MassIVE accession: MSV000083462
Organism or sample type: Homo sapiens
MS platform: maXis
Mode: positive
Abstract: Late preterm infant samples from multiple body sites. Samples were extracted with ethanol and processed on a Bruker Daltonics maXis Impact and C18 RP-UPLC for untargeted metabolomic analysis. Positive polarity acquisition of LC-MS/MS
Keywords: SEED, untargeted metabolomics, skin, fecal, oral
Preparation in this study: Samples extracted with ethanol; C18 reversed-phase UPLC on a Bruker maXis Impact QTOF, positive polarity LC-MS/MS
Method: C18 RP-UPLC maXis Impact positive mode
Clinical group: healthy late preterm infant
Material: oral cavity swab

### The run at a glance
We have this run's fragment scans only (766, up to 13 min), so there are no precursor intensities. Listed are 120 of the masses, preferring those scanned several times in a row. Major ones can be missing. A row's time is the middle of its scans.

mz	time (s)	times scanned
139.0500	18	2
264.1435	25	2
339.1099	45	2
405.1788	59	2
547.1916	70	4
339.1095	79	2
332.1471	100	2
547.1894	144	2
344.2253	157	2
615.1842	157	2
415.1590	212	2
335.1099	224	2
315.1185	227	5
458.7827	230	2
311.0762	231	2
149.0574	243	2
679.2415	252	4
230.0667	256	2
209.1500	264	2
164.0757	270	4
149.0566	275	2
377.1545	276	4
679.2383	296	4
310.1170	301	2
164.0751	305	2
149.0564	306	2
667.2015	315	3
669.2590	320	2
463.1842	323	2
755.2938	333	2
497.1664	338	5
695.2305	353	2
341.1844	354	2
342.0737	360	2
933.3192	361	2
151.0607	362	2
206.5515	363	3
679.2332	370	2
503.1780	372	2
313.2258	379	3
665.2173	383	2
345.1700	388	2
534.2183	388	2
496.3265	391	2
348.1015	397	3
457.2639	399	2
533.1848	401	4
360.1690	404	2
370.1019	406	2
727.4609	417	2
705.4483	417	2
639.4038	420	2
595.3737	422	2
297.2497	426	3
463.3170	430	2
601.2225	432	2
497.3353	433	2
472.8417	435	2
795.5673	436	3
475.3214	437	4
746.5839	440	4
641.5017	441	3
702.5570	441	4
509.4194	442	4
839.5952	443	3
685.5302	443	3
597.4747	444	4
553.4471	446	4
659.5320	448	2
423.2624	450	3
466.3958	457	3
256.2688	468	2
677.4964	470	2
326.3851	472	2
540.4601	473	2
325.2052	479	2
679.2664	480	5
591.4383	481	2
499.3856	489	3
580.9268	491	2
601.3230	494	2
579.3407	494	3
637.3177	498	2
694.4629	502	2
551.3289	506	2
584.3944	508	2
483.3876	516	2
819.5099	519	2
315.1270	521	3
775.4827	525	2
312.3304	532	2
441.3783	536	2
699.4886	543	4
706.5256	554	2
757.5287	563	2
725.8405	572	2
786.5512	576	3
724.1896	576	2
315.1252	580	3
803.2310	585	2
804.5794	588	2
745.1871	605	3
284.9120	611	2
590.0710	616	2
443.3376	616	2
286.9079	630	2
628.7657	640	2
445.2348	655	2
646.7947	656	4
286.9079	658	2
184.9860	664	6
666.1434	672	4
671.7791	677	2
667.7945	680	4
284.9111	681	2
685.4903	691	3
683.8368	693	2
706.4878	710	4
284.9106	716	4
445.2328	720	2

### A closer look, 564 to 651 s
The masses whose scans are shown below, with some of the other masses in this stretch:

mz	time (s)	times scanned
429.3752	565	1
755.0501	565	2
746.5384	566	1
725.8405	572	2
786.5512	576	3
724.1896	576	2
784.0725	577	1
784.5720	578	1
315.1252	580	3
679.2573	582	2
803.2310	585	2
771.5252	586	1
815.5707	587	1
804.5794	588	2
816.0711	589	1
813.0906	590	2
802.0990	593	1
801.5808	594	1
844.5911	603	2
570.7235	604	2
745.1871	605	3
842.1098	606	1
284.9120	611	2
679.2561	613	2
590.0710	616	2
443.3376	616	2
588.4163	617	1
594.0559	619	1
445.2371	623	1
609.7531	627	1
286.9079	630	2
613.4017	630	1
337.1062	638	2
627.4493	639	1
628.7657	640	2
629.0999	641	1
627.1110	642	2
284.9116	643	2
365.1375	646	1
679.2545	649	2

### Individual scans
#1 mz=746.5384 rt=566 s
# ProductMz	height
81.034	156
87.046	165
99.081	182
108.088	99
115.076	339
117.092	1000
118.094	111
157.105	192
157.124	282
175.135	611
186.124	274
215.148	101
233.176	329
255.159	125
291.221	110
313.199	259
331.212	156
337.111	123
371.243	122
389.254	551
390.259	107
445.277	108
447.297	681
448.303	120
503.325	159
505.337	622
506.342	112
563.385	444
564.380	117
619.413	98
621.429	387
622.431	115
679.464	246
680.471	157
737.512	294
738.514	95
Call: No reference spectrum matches. Tentative formulas, best first: C40H76NO11+, score 0.16. By mass alone: 87.046 C4H7O2+.

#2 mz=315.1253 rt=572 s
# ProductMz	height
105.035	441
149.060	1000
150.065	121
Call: Likely Diethylene glycol dibenzoate, O=C(OCCOCCOC(=O)c1ccccc1)c1ccccc1 or a close isomer (C18H18O5, [M+H]+).
Peak formulas, by exact mass:
- 105.035 C7H5O+
- 149.060 C9H9O2+ (C9H10O3 lost)
Structure candidates for C18H18O5 [M+H]+, most likely first:
- Diethylene glycol dibenzoate, O=C(OCCOCCOC(=O)c1ccccc1)c1ccccc1 (45%)
- something else (55%)

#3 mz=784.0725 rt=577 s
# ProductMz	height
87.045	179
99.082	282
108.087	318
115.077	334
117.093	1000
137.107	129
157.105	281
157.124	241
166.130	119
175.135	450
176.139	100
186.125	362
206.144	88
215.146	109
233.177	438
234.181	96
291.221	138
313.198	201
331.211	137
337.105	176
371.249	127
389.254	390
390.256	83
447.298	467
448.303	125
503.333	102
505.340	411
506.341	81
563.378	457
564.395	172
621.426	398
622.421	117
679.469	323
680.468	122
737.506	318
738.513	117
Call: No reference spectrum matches. No confident formula. By mass alone: 157.124 C9H17O2+, 99.082 C6H11O+, 87.045 C4H7O2+.

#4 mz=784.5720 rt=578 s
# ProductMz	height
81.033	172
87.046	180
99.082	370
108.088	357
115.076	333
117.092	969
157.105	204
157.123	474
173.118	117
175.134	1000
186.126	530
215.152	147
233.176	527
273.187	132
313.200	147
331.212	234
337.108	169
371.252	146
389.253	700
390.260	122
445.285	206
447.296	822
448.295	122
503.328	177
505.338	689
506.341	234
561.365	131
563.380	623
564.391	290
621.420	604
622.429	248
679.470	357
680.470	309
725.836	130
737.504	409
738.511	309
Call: [M]+ of C44H83NO6PS; a weak lead is arachidonoyl monothiophosphatidylcholine, CCCCCC=CCC=CCC=CCC=CCCCC(=O)SC(COCCCCCCCCCCCCCCCC)COP(=O)(O)OCC[N+](C)(C)C or something close to it. This scan alone may not settle the call.
Peak formulas, by exact mass:
- 81.033 C5H5O+
- 87.046 C4H7O2+
- 99.082 C6H11O+
- 115.076 C6H11O2+
- 117.092 C6H13O2+
- 157.105 C9H17S+
- 157.123 C9H17O2+
- 173.118 C9H17O3+
- 175.134 C9H19O3+
- 389.253 C24H37O2S+
- 447.296 C27H43O3S+
- 448.295 C26H43NO3P+
- 564.391 C29H59NO5PS+
Structure candidates for C44H83NO6PS [M]+, most likely first:
- arachidonoyl monothiophosphatidylcholine, CCCCCC=CCC=CCC=CCC=CCCCC(=O)SC(COCCCCCCCCCCCCCCCC)COP(=O)(O)OCC[N+](C)(C)C (26%)
- something else (74%)

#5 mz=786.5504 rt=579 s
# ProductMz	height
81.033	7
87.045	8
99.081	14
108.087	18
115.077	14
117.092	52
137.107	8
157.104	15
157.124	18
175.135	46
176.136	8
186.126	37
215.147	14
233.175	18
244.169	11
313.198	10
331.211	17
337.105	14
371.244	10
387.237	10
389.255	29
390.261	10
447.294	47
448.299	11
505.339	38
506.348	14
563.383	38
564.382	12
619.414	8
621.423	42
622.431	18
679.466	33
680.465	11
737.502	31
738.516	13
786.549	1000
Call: A weak lead: PC O-36:6, C44H78NO7P, [M+Na]+. This ion alone may not settle the call.
Peak formulas, by exact mass:
- 81.033 C5H5O+
- 87.045 C4H7O2+
- 99.081 C6H11O+
- 115.077 C6H11O2+
- 117.092 C6H13O2+
- 157.124 C9H17O2+
- 175.135 C9H19O3+
- 186.126 C11H17NNa+
- 233.175 C12H25O4+
- 738.516 C43H74NNaO5P+ (CH4O2 lost)
- 786.549 C44H78NNaO7P+ (precursor)

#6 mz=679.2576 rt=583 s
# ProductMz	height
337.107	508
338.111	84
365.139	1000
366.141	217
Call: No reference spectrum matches. Tentative formulas, best first: C33H43O15+, score 0.33; C31H44NaO15+, score 0.08.

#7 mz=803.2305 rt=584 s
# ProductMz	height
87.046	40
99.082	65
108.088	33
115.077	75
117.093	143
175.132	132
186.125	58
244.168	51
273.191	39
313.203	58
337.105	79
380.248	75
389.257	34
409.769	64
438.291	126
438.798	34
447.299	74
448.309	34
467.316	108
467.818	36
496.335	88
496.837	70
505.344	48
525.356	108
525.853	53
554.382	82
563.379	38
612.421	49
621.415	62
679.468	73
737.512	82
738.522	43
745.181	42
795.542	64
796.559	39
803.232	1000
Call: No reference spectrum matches. No confident formula. By mass alone: 117.093 C6H13O2+, 99.082 C6H11O+, 87.046 C4H7O2+.

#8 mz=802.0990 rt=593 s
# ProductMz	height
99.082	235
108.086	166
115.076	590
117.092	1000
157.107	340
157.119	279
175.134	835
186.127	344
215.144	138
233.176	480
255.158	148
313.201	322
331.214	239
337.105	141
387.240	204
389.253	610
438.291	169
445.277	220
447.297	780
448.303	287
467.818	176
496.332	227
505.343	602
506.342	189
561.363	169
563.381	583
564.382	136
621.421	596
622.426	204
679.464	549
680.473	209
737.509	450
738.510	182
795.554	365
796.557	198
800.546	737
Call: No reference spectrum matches. No confident formula. By mass alone: 99.082 C6H11O+.

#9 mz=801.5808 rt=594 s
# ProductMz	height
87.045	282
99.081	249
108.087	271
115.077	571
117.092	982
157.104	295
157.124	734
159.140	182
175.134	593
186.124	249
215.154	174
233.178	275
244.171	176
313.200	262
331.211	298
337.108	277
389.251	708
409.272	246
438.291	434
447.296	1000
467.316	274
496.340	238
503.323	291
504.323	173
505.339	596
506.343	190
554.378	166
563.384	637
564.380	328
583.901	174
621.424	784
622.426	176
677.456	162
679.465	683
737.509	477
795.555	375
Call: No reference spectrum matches. No confident formula. By mass alone: 159.140 C9H19O2+, 87.045 C4H7O2+.

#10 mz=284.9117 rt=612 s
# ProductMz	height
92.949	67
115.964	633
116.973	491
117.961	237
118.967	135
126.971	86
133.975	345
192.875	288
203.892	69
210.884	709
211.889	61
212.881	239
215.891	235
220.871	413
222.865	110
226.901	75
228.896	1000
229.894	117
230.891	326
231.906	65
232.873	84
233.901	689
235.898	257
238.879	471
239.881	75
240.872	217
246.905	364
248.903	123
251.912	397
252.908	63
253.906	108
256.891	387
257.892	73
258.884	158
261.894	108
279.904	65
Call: Likely inorganic or metal-containing ion.

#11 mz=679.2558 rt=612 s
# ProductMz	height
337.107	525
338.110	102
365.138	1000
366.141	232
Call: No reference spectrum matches. Tentative formulas, best first: C33H43O15+, score 0.22; C40H39O10+, score 0.10; C28H43N2O17+, score 0.10.

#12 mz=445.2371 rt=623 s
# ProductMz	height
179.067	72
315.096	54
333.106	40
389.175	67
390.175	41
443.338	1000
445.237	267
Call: Tentative composition C20H39NaO7P+. Much of the strong signal is not assigned to this ion.

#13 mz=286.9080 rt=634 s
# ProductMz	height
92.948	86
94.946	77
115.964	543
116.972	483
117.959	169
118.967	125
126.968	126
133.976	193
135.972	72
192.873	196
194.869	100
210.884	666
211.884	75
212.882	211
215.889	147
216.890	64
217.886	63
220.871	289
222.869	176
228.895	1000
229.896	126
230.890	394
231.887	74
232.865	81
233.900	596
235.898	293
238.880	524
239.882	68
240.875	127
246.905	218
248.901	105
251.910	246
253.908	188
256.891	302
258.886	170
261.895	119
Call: Likely inorganic or metal-containing ion.

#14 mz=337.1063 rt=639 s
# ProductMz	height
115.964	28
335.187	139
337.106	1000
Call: Tentative composition C20H17O5+. Possibly formed in the source.

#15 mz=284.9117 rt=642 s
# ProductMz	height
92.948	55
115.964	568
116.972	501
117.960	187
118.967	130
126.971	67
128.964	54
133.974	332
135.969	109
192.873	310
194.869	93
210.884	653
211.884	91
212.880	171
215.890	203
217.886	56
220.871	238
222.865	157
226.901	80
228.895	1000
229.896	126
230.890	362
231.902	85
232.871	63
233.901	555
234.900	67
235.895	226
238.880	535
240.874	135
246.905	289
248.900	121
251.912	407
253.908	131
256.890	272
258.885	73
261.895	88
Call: Likely inorganic or metal-containing ion.

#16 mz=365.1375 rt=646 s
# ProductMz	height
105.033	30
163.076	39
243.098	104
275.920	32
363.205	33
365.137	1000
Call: Composition C20H22NaO5+; not identified further. This scan alone may not settle the call.
Peak formulas, by exact mass:
- 105.033 C7H5O+
- 163.076 C10H11O2+
- 243.098 C13H16NaO3+ (C7H6O2 lost)
- 365.137 C20H22NaO5+ (precursor)

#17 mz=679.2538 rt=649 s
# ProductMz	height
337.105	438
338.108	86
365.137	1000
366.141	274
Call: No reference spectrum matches. Tentative formulas, best first: C40H39O10+, score 0.19.

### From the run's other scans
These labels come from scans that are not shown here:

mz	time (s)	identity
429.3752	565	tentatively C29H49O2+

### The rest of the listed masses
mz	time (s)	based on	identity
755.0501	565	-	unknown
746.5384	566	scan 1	unknown
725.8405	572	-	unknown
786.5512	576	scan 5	tentatively PC O-36:6, C44H78NO7P [M+Na]+
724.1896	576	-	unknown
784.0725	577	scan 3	unknown
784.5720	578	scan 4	tentatively arachidonoyl monothiophosphatidylcholine or an isomer, C44H83NO6PS [M]+
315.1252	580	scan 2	likely Diethylene glycol dibenzoate or an isomer, C18H18O5 [M+H]+, usually a lab contaminant
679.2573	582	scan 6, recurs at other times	unknown (perhaps background, or a peak's tail)
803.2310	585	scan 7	unknown
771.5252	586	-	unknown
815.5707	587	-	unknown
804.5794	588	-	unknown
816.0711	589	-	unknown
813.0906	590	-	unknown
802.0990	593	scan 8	unknown
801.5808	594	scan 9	unknown
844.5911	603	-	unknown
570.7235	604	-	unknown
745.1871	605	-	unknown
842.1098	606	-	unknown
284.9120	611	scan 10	probably an inorganic or metal-containing ion
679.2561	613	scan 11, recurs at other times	unknown (perhaps background, or a peak's tail)
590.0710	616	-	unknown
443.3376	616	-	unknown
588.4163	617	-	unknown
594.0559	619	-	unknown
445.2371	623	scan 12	tentatively C20H39NaO7P+ (the spectrum may be mixed)
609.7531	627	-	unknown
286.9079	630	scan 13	probably an inorganic or metal-containing ion
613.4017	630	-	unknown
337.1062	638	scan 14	tentatively C20H17O5+
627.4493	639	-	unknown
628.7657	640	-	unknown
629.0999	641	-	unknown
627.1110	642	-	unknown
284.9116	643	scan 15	probably an inorganic or metal-containing ion
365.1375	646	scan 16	probably C20H22NaO5+
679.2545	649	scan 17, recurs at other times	unknown (perhaps background, or a peak's tail)